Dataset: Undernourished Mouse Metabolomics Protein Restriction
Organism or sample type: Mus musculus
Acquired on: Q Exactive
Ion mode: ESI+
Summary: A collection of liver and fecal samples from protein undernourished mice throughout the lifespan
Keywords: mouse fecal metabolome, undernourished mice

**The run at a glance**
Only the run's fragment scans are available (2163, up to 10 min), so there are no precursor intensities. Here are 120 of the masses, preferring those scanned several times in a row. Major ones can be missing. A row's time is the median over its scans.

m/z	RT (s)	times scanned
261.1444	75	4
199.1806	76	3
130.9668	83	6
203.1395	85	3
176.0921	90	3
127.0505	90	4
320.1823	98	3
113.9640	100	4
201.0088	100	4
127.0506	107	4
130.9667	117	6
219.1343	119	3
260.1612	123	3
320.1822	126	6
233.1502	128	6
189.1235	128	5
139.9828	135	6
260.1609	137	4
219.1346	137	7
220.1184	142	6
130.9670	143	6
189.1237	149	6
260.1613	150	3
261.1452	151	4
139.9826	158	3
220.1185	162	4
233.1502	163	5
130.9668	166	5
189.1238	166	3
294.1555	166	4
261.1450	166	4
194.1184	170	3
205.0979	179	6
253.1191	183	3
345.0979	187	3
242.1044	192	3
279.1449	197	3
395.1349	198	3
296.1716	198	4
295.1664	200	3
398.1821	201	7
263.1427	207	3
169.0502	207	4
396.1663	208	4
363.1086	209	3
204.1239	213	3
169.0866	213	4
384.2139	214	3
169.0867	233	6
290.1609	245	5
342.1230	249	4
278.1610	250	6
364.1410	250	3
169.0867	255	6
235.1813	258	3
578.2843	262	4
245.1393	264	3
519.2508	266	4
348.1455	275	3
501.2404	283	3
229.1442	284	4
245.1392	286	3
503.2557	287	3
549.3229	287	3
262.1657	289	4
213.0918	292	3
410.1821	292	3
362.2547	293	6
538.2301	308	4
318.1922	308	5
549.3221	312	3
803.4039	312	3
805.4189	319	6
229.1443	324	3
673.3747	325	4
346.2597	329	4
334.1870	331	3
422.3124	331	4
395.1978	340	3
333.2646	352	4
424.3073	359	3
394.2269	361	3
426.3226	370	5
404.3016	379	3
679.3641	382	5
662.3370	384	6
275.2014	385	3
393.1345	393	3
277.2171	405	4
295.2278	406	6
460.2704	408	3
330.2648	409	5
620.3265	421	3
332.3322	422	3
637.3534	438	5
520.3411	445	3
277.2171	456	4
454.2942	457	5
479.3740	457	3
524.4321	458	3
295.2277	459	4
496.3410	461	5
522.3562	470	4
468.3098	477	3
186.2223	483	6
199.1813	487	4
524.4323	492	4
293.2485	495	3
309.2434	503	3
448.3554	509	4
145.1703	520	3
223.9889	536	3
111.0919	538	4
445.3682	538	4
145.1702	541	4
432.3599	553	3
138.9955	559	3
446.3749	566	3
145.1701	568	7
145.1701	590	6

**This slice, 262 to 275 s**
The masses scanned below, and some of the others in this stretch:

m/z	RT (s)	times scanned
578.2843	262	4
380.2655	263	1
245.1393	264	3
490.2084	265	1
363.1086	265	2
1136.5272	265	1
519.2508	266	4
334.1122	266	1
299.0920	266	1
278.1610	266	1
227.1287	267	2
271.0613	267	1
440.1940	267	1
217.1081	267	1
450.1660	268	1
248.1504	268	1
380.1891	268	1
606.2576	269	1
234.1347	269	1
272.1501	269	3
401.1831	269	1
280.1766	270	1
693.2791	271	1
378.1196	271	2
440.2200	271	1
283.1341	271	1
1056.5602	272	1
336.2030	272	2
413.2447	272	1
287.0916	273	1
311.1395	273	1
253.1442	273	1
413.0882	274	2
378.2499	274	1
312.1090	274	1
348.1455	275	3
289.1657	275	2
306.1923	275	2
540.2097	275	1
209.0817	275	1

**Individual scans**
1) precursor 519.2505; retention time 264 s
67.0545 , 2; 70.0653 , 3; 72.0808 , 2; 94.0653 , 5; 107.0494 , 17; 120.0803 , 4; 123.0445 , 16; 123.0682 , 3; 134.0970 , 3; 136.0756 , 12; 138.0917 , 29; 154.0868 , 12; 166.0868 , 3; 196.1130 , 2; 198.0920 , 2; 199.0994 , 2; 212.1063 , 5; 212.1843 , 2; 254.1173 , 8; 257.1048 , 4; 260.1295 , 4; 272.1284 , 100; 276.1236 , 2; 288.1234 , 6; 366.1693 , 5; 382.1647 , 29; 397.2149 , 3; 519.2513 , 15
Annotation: Best ion formula, uncertain: C30H35N2O6+. (p = 0.66).
Fragment ions:
- 519.2513: C30H35N2O6+ precursor
- 382.1647: C22H24NO5+
- 366.1693: C22H24NO4+
- 288.1234: C16H18NO4+
- 272.1284: C16H18NO3+
- 254.1173: C16H16NO2+
- 154.0868: C8H12NO2+
- 138.0917: C8H12NO+
- 136.0756: C8H10NO+
- 123.0445: C7H7O2+
- 107.0494: C7H7O+
- 94.0653: C6H8N+

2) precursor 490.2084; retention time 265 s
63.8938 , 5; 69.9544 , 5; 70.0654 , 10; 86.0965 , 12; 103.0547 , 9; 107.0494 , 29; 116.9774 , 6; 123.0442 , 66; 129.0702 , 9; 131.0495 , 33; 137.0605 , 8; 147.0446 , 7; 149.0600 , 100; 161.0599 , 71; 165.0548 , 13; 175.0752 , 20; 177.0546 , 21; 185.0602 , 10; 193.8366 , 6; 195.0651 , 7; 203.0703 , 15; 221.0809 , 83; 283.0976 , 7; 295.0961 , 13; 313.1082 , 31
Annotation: Ranked ion formulas (unconfirmed): C25H32NO9+ 0.81. Assuming C25H32NO9+: assigned product ions: 313.1082 C18H17O5+, 295.0961 C18H15O4+, 283.0976 C17H15O4+, 221.0809 C12H13O4+, 203.0703 C12H11O3+, 195.0651 C10H11O4+, 185.0602 C12H9O2+, 177.0546 C10H9O3+, 175.0752 C11H11O2+, 165.0548 C9H9O3+, 161.0599 C10H9O2+, 149.0600 C9H9O2+, 147.0446 C9H7O2+, 137.0605 C8H9O2+, 131.0495 C9H7O+, 129.0702 C10H9+, 123.0442 C7H7O2+, 107.0494 C7H7O+, 103.0547 C8H7+. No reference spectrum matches.

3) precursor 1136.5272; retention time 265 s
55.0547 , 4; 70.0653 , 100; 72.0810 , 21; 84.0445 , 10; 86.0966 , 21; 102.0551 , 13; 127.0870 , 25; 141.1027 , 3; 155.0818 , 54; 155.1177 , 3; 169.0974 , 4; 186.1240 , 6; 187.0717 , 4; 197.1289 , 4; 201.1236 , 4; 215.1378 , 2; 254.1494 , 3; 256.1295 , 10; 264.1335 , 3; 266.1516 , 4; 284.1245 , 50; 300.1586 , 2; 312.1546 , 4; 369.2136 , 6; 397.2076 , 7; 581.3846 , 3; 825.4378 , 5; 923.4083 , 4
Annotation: Fragments with one fitting formula: 155.0818 C7H11N2O2+, 127.0870 C6H11N2O+, 102.0551 C4H8NO2+, 86.0966 C5H12N+, 84.0445 C4H6NO+, 72.0810 C4H10N+, 70.0653 C4H8N+. No confident formula. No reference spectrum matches.

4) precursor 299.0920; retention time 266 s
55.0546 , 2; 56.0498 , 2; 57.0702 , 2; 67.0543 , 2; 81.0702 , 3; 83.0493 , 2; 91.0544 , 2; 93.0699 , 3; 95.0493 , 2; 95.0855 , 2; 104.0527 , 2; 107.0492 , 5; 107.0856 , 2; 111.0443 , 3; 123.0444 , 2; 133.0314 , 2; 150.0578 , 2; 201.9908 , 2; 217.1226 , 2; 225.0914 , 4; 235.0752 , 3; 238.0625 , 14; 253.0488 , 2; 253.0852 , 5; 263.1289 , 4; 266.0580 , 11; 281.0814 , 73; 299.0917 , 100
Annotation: Ion C17H15O5+, likely [M+H]+ of C17H14O5; structure open. (p = 0.75).
Fragment ions:
- 299.0917: C17H15O5+ precursor
- 281.0814: C17H13O4+ loss of H2O
- 266.0580: C16H10O4+•
- 238.0625: C15H10O3+•
- 235.0752: C16H11O2+ loss of CH2O2 + H2O
- 225.0914: C15H13O2+ loss of C2H2O3
- 107.0492: C7H7O+
- 93.0699: C7H9+
- 81.0702: C6H9+

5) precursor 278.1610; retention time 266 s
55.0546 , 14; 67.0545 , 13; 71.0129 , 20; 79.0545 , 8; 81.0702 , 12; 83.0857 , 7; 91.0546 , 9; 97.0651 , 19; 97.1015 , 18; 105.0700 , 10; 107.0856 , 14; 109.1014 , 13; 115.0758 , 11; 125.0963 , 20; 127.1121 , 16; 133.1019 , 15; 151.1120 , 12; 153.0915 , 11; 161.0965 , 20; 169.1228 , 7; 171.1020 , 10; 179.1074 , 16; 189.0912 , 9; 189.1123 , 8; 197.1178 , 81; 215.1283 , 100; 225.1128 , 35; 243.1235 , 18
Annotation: The ion is C12H24NO6+. (p = 0.98).
Fragment ions:
- 243.1235: C12H19O5+ loss of H2O + NH3
- 225.1128: C12H17O4+ loss of 2 H2O + NH3
- 215.1283: C11H19O4+ loss of CH5NO2
- 197.1178: C11H17O3+
- 189.1123: C9H17O4+ loss of C3H7NO2
- 189.0912: C12H13O2+
- 179.1074: C11H15O2+
- 171.1020: C9H15O3+
- 169.1228: C10H17O2+
- 161.0965: C11H13O+
- 153.0915: C9H13O2+
- 151.1120: C10H15O+
- 133.1019: C10H13+
- 127.1121: C8H15O+
- 125.0963: C8H13O+
- 115.0758: C6H11O2+
- 109.1014: C8H13+
- 107.0856: C8H11+
- 105.0700: C8H9+
- 97.1015: C7H13+
- 97.0651: C6H9O+
- 91.0546: C7H7+
- 83.0857: C6H11+
- 81.0702: C6H9+
- 79.0545: C6H7+
- 71.0129: C3H3O2+
- 67.0545: C5H7+
- 55.0546: C4H7+

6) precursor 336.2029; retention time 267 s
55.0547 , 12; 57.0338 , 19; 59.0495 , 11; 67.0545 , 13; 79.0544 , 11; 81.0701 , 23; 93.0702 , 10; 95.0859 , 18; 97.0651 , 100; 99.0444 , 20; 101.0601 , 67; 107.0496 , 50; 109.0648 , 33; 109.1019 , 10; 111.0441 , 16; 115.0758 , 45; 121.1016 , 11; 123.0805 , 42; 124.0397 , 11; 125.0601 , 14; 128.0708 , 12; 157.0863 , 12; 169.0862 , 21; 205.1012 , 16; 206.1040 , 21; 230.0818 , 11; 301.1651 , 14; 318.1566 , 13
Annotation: Ion C15H30NO7+, likely [M+NH4]+ of C15H26O7; structure open. A better scan would help confirm this. (p = 0.83).
Fragment ions:
- 301.1651: C15H25O6+ loss of H2O + NH3
- 169.0862: C9H13O3+
- 157.0863: C8H13O3+
- 125.0601: C7H9O2+
- 123.0805: C8H11O+
- 121.1016: C9H13+
- 115.0758: C6H11O2+
- 111.0441: C6H7O2+
- 109.1019: C8H13+
- 109.0648: C7H9O+
- 107.0496: C7H7O+
- 101.0601: C5H9O2+
- 99.0444: C5H7O2+
- 97.0651: C6H9O+
- 95.0859: C7H11+
- 93.0702: C7H9+
- 81.0701: C6H9+
- 79.0544: C6H7+
- 67.0545: C5H7+
- 59.0495: C3H7O+
- 57.0338: C3H5O+
- 55.0547: C4H7+

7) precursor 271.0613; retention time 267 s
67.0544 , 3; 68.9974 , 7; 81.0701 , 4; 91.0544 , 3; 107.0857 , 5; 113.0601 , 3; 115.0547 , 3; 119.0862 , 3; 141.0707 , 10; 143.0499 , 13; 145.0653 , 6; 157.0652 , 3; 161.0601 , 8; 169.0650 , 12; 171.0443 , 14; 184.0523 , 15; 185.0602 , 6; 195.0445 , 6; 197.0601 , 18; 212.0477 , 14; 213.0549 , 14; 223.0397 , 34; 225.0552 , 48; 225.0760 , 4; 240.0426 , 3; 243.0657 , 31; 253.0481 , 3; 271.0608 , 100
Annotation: The ion is C15H11O5+. (p = 0.99).
Fragment ions:
- 271.0608: C15H11O5+ precursor
- 243.0657: C14H11O4+ loss of CO
- 225.0552: C14H9O3+ loss of CH2O2
- 213.0549: C13H9O3+ loss of C2H2O2
- 212.0477: C13H8O3+•
- 197.0601: C13H9O2+ loss of C2H2O3
- 195.0445: C13H7O2+ loss of C2H4O3
- 185.0602: C12H9O2+ loss of C3H2O3
- 184.0523: C12H8O2+•
- 171.0443: C11H7O2+
- 169.0650: C12H9O+
- 157.0652: C11H9O+
- 143.0499: C10H7O+
- 141.0707: C11H9+
- 115.0547: C9H7+
- 91.0544: C7H7+
- 68.9974: C3HO2+

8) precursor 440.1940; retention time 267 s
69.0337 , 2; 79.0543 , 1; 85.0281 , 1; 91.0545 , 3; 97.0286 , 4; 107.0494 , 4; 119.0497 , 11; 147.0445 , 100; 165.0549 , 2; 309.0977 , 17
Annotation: Best ion formula, uncertain: C21H30NO9+. (p = 0.66).
Structure candidates for C21H26O9 [M+NH4]+, most likely first:
- 10% O=C(C=Cc1ccc(O)cc1)OC1C(OC2CC=CCC2O)OC(CO)C(O)C1O
- 90% something else
Fragment ions:
- 309.0977: C15H17O7+
- 147.0445: C9H7O2+
- 119.0497: C8H7O+
- 107.0494: C7H7O+
- 97.0286: C5H5O2+

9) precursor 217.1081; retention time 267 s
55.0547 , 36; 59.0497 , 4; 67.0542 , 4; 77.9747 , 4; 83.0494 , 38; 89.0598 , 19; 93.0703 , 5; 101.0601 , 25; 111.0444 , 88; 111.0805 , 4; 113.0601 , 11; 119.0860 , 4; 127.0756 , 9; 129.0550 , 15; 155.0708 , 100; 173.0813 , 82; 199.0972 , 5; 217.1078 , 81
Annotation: The ion is C10H17O5+. (p = 0.99).
Fragment ions:
- 217.1078: C10H17O5+ precursor
- 199.0972: C10H15O4+ loss of H2O
- 173.0813: C8H13O4+ loss of C2H4O
- 155.0708: C8H11O3+ loss of C2H6O2
- 129.0550: C6H9O3+ loss of C4H8O2
- 127.0756: C7H11O2+ loss of C3H6O3
- 119.0860: C9H11+
- 113.0601: C6H9O2+
- 111.0805: C7H11O+
- 111.0444: C6H7O2+
- 101.0601: C5H9O2+
- 93.0703: C7H9+
- 89.0598: C4H9O2+
- 83.0494: C5H7O+
- 59.0497: C3H7O+
- 55.0547: C4H7+

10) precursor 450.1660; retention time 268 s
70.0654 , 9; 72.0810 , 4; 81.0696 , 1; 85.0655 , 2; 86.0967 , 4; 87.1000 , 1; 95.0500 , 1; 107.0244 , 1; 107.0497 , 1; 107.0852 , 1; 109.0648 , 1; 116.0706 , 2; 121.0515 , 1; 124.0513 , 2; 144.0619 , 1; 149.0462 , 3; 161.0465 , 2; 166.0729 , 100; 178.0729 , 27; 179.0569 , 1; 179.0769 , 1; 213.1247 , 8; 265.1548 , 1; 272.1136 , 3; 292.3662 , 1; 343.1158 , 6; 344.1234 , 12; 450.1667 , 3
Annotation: Fragments with one fitting formula: 166.0729 C6H8N5O+, 70.0654 C4H8N+. No confident formula. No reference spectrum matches.

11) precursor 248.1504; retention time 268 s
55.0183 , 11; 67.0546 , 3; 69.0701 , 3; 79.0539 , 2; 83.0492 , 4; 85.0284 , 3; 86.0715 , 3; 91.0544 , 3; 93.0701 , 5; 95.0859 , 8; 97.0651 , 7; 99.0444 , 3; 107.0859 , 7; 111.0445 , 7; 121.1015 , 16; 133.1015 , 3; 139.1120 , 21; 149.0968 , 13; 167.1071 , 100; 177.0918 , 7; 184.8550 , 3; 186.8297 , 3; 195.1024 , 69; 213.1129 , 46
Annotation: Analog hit: 4-Oxododecanedioic acid | O=C(O)CCCCCCCC(=O)CCC(=O)O | [M+NH4]+ | delta -14.0157 | -CH2. Ion C11H22NO5+, neutral C11H18O5. The formula is firmer than the structure.
Fragment ions:
- 213.1129: C11H17O4+ loss of H2O + NH3
- 195.1024: C11H15O3+ loss of 2 H2O + NH3
- 177.0918: C11H13O2+
- 167.1071: C10H15O2+
- 149.0968: C10H13O+
- 139.1120: C9H15O+
- 133.1015: C10H13+
- 121.1015: C9H13+
- 111.0445: C6H7O2+
- 107.0859: C8H11+
- 99.0444: C5H7O2+
- 97.0651: C6H9O+
- 95.0859: C7H11+
- 93.0701: C7H9+
- 91.0544: C7H7+
- 85.0284: C4H5O2+
- 83.0492: C5H7O+
- 79.0539: C6H7+
- 69.0701: C5H9+

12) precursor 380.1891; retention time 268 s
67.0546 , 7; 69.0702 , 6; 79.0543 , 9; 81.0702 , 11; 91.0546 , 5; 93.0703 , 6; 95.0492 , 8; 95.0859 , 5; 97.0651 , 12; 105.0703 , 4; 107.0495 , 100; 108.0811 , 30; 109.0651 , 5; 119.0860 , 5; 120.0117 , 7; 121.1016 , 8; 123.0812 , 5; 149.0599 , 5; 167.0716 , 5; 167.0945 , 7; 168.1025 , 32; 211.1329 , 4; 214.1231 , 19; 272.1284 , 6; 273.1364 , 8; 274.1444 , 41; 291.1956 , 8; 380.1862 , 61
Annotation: Ranked ion formulas (unconfirmed): C20H30NO4S+ 0.51. Top candidate: [M+H]+ of C20H29NO4S. Assuming C20H30NO4S+: fragments: 291.1956 C18H27O3+, 274.1444 C16H20NO3+, 272.1284 C16H18NO3+, 214.1231 C14H16NO+, 211.1329 C12H19O3+, 168.1025 C9H14NO2+, 167.0716 C9H11O3+, 149.0599 C9H9O2+, 123.0812 C8H11O+, 121.1016 C9H13+, 120.0117 C3H6NO2S+, 119.0860 C9H11+, 109.0651 C7H9O+, 108.0811 C7H10N+, 107.0495 C7H7O+, 105.0703 C8H9+, 97.0651 C6H9O+, 95.0859 C7H11+, 95.0492 C6H7O+, 93.0703 C7H9+, 91.0546 C7H7+, 81.0702 C6H9+, 79.0543 C6H7+, 69.0702 C5H9+, 67.0546 C5H7+. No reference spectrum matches.

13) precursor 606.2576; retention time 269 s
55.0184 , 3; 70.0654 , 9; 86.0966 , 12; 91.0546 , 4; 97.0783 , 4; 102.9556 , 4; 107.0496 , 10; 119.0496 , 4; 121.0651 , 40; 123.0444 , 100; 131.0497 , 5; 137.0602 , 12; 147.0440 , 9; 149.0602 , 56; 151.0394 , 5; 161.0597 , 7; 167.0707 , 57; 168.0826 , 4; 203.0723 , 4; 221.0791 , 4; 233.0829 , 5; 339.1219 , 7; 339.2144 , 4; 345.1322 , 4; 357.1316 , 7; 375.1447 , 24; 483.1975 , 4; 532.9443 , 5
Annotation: Fragments with one fitting formula: 123.0444 C7H7O2+, 121.0651 C8H9O+, 107.0496 C7H7O+, 86.0966 C5H12N+, 70.0654 C4H8N+. No confident formula. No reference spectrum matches.

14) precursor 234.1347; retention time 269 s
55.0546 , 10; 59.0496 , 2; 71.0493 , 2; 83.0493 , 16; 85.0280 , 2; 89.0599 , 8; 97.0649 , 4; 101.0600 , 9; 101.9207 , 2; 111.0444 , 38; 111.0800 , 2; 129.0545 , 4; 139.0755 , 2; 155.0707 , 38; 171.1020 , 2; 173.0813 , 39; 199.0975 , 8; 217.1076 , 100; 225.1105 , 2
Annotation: The ion is C10H20NO5+. (p = 1.00).
Fragment ions:
- 217.1076: C10H17O5+ loss of NH3
- 199.0975: C10H15O4+ loss of H2O + NH3
- 173.0813: C8H13O4+ loss of C2H7NO
- 155.0707: C8H11O3+
- 129.0545: C6H9O3+
- 111.0444: C6H7O2+
- 101.0600: C5H9O2+
- 89.0599: C4H9O2+
- 83.0493: C5H7O+
- 55.0546: C4H7+

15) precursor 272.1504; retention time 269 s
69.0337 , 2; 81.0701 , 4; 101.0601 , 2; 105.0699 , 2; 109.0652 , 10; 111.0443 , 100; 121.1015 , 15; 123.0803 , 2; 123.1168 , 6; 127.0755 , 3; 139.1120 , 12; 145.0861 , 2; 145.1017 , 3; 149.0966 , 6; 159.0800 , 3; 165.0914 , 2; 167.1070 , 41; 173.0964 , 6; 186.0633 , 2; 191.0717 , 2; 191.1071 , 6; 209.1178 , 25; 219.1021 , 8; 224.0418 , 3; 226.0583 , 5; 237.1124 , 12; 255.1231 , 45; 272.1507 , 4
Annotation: Ion C13H22NO5+, likely [M+NH4]+ of C13H18O5; structure open. (p = 0.97).
Fragment ions:
- 272.1507: C13H22NO5+ precursor
- 255.1231: C13H19O5+ loss of NH3
- 237.1124: C13H17O4+ loss of H2O + NH3
- 219.1021: C13H15O3+ loss of 2 H2O + NH3
- 209.1178: C12H17O3+ loss of CH5NO2
- 191.1071: C12H15O2+
- 173.0964: C12H13O+
- 167.1070: C10H15O2+
- 149.0966: C10H13O+
- 139.1120: C9H15O+
- 123.1168: C9H15+
- 121.1015: C9H13+
- 111.0443: C6H7O2+
- 109.0652: C7H9O+
- 81.0701: C6H9+

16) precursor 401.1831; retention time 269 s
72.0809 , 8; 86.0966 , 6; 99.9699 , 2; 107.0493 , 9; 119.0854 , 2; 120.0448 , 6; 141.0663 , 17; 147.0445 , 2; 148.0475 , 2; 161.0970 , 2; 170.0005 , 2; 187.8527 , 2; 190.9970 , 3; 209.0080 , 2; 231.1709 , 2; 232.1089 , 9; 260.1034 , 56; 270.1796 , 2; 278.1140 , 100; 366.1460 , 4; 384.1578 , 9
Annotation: The ion is C20H25N4O5+. (p = 0.98).
Fragment ions:
- 384.1578: C20H22N3O5+ loss of NH3
- 278.1140: C13H16N3O4+
- 260.1034: C13H14N3O3+
- 232.1089: C12H14N3O2+
- 141.0663: C6H9N2O2+
- 120.0448: C7H6NO+
- 107.0493: C7H7O+
- 86.0966: C5H12N+
- 72.0809: C4H10N+

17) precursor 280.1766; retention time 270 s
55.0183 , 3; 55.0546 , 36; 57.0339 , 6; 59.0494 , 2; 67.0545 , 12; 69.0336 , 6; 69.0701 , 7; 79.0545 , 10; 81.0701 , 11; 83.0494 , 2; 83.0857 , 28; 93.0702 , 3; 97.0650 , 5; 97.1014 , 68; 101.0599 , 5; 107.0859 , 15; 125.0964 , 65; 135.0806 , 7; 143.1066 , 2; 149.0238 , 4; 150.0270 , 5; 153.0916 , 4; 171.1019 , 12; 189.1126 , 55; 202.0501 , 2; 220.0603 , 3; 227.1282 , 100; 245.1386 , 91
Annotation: Ion C12H26NO6+, likely [M+NH4]+ of C12H22O6; structure open. (p = 0.98).
Fragment ions:
- 245.1386: C12H21O5+ loss of H2O + NH3
- 227.1282: C12H19O4+ loss of 2 H2O + NH3
- 189.1126: C9H17O4+ loss of C3H9NO2
- 171.1019: C9H15O3+
- 153.0916: C9H13O2+
- 135.0806: C9H11O+
- 125.0964: C8H13O+
- 107.0859: C8H11+
- 101.0599: C5H9O2+
- 97.1014: C7H13+
- 97.0650: C6H9O+
- 83.0857: C6H11+
- 81.0701: C6H9+
- 79.0545: C6H7+
- 69.0701: C5H9+
- 69.0336: C4H5O+
- 67.0545: C5H7+
- 57.0339: C3H5O+
- 55.0546: C4H7+

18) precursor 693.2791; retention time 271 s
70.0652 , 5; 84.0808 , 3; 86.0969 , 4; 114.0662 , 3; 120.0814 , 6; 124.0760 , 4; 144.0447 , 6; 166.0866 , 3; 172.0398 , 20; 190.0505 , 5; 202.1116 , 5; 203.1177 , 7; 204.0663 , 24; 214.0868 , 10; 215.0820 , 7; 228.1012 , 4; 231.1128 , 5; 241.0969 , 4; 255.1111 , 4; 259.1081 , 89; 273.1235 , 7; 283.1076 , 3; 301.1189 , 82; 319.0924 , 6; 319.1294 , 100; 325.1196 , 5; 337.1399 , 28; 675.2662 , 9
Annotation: Best ion formula, uncertain: C35H41N4O11+. (p = 0.71).
Fragment ions:
- 675.2662: C35H39N4O10+ loss of H2O
- 337.1399: C16H21N2O6+
- 325.1196: C18H17N2O4+
- 319.1294: C16H19N2O5+
- 319.0924: C15H15N2O6+
- 301.1189: C16H17N2O4+
- 273.1235: C15H17N2O3+
- 259.1081: C14H15N2O3+
- 241.0969: C14H13N2O2+
- 231.1128: C13H15N2O2+
- 215.0820: C12H11N2O2+
- 214.0868: C13H12NO2+
- 204.0663: C11H10NO3+
- 203.1177: C12H15N2O+
- 190.0505: C10H8NO3+
- 172.0398: C10H6NO2+
- 144.0447: C9H6NO+
- 120.0814: C8H10N+
- 70.0652: C4H8N+

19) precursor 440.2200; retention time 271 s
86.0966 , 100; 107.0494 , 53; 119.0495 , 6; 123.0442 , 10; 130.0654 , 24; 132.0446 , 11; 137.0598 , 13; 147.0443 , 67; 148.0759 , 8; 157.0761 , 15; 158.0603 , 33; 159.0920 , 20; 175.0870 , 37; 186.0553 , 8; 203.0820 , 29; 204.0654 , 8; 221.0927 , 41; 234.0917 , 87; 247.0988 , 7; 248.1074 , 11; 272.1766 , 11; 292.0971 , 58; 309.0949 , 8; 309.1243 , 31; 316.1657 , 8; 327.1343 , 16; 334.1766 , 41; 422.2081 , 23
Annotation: Precursor loses H2O to 422.2081. Ranked ion formulas (unconfirmed): C24H30N3O5+ 0.73. Top candidate: [M+H]+ of C24H29N3O5. Assuming C24H30N3O5+: assigned ions: 422.2081 C24H28N3O4+, 334.1766 C17H24N3O4+, 327.1343 C18H19N2O4+, 316.1657 C17H22N3O3+, 309.1243 C18H17N2O3+, 292.0971 C18H14NO3+, 272.1766 C16H22N3O+, 248.1074 C17H14NO+, 234.0917 C16H12NO+, 221.0927 C11H13N2O3+, 204.0654 C11H10NO3+, 203.0820 C11H11N2O2+, 186.0553 C11H8NO2+, 175.0870 C10H11N2O+, 159.0920 C10H11N2+, 158.0603 C10H8NO+, 157.0761 C10H9N2+, 148.0759 C9H10NO+, 147.0443 C9H7O2+, 137.0598 C8H9O2+, 132.0446 C8H6NO+, 130.0654 C9H8N+, 123.0442 C7H7O2+, 119.0495 C8H7O+, 107.0494 C7H7O+, 86.0966 C5H12N+. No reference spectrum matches.

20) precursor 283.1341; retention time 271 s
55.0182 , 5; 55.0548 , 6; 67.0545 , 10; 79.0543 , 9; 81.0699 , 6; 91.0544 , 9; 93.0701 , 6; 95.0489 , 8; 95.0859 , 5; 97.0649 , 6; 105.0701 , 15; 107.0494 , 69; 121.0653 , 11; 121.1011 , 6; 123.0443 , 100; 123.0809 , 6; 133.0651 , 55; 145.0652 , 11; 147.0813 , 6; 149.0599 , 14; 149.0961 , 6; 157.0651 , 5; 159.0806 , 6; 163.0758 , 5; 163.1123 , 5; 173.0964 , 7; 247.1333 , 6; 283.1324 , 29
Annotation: The ion is C18H19O3+. (p = 1.00).
Fragment ions:
- 283.1324: C18H19O3+ precursor
- 173.0964: C12H13O+
- 163.1123: C11H15O+
- 163.0758: C10H11O2+
- 159.0806: C11H11O+
- 157.0651: C11H9O+
- 149.0961: C10H13O+
- 149.0599: C9H9O2+
- 147.0813: C10H11O+
- 145.0652: C10H9O+
- 133.0651: C9H9O+
- 123.0809: C8H11O+
- 123.0443: C7H7O2+
- 121.1011: C9H13+
- 121.0653: C8H9O+
- 107.0494: C7H7O+
- 105.0701: C8H9+
- 97.0649: C6H9O+
- 95.0859: C7H11+
- 95.0489: C6H7O+
- 93.0701: C7H9+
- 91.0544: C7H7+
- 81.0699: C6H9+
- 79.0543: C6H7+
- 67.0545: C5H7+
- 55.0548: C4H7+
- 55.0182: C3H3O+

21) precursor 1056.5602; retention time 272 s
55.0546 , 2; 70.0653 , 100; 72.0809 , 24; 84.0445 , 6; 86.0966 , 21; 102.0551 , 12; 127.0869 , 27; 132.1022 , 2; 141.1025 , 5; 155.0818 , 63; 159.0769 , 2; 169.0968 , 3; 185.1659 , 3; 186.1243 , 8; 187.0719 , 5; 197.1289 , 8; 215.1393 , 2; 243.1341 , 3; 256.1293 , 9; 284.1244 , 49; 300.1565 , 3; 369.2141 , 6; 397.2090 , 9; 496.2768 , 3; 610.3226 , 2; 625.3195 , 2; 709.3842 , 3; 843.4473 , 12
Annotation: Best ion formula, uncertain: C46H78N11O17+. (p = 0.60).
Fragment ions:
- 284.1244: C12H18N3O5+
- 256.1293: C11H18N3O4+
- 197.1289: C10H17N2O2+
- 187.0719: C7H11N2O4+
- 186.1243: C8H16N3O2+
- 155.0818: C7H11N2O2+
- 141.1025: C7H13N2O+
- 127.0869: C6H11N2O+
- 102.0551: C4H8NO2+
- 86.0966: C5H12N+
- 84.0445: C4H6NO+
- 72.0809: C4H10N+
- 70.0653: C4H8N+

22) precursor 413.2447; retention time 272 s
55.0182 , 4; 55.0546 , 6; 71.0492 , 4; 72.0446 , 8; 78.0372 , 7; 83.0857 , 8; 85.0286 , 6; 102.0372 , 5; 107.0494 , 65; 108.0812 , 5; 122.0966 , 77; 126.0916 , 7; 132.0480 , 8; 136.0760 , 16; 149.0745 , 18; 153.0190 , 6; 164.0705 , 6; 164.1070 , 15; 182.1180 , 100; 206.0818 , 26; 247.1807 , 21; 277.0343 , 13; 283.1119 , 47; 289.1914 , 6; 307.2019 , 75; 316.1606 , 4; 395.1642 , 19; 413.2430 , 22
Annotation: Ion C24H33N2O4+, likely [M+H]+ of C24H32N2O4; structure open. (p = 0.71).
Fragment ions:
- 413.2430: C24H33N2O4+ precursor
- 307.2019: C17H27N2O3+
- 289.1914: C17H25N2O2+
- 247.1807: C15H23N2O+
- 206.0818: C11H12NO3+
- 182.1180: C10H16NO2+
- 164.1070: C10H14NO+
- 164.0705: C9H10NO2+
- 153.0190: C7H5O4+
- 136.0760: C8H10NO+
- 126.0916: C7H12NO+
- 122.0966: C8H12N+
- 108.0812: C7H10N+
- 107.0494: C7H7O+
- 85.0286: C4H5O2+
- 83.0857: C6H11+
- 72.0446: C3H6NO+
- 71.0492: C4H7O+
- 55.0546: C4H7+

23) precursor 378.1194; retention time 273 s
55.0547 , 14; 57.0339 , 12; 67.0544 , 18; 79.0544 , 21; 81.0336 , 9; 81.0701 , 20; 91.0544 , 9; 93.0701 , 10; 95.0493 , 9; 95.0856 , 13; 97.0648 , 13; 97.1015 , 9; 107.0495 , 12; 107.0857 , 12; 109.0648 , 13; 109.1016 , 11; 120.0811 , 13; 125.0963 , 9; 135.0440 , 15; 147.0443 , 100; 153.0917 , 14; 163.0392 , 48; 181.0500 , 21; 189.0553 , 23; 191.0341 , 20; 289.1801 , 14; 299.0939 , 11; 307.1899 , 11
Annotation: Best ion formula, uncertain: C18H20NO8+. (p = 0.89).
Fragment ions:
- 191.0341: C10H7O4+
- 189.0553: C11H9O3+
- 181.0500: C9H9O4+
- 163.0392: C9H7O3+
- 153.0917: C9H13O2+
- 147.0443: C9H7O2+
- 135.0440: C8H7O2+
- 125.0963: C8H13O+
- 109.1016: C8H13+
- 109.0648: C7H9O+
- 107.0857: C8H11+
- 107.0495: C7H7O+
- 97.1015: C7H13+
- 97.0648: C6H9O+
- 95.0856: C7H11+
- 95.0493: C6H7O+
- 93.0701: C7H9+
- 91.0544: C7H7+
- 81.0701: C6H9+
- 81.0336: C5H5O+
- 79.0544: C6H7+
- 67.0544: C5H7+
- 57.0339: C3H5O+
- 55.0547: C4H7+

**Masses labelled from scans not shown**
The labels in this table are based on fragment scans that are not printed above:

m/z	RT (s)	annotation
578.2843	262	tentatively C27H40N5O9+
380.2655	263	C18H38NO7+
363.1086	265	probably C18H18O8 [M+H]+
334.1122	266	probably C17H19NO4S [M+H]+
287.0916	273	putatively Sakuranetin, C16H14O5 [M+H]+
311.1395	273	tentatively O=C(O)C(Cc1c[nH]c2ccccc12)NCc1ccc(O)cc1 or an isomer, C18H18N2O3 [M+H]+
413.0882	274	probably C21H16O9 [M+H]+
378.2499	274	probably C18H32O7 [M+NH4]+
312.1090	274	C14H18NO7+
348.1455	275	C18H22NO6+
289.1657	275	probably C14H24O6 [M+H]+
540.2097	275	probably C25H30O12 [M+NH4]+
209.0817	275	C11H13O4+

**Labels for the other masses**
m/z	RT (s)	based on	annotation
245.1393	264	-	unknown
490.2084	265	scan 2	unknown
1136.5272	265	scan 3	unknown
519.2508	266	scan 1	tentatively C30H35N2O6+
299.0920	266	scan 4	probably C17H14O5 [M+H]+
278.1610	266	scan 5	C12H24NO6+
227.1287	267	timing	probably [M+H-2H2O]+ of the molecule that gives 280.1766 (C12H22O6)
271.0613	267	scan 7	C15H11O5+
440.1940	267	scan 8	tentatively C21H30NO9+
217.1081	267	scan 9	C10H17O5+
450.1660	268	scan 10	unknown
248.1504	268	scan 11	probably C11H18O5 [M+NH4]+
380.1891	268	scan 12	unknown
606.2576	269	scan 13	unknown
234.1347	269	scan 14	C10H20NO5+
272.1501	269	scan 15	probably C13H18O5 [M+NH4]+
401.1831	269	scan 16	C20H25N4O5+
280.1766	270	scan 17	probably C12H22O6 [M+NH4]+
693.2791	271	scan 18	tentatively C35H41N4O11+
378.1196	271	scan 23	tentatively C18H20NO8+
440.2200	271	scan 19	unknown
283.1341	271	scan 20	C18H19O3+
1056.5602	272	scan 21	tentatively C46H78N11O17+
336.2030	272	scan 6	probably C15H26O7 [M+NH4]+
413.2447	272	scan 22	probably C24H32N2O4 [M+H]+
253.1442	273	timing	probably [M+H-2H2O]+ of the molecule that gives 289.1657 (C14H24O6)
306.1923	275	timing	probably [M+NH4]+ of the molecule that gives 289.1657 (C14H24O6)

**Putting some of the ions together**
- At 270 s, 2 masses probably come from one molecule, C12H22O6: 280.1766 [M+NH4]+ and 227.1287 [M+H-2H2O]+.
- At 275 s, 3 masses probably come from one molecule, C14H24O6: 289.1657 [M+H]+, 306.1923 [M+NH4]+ and 253.1442 [M+H-2H2O]+.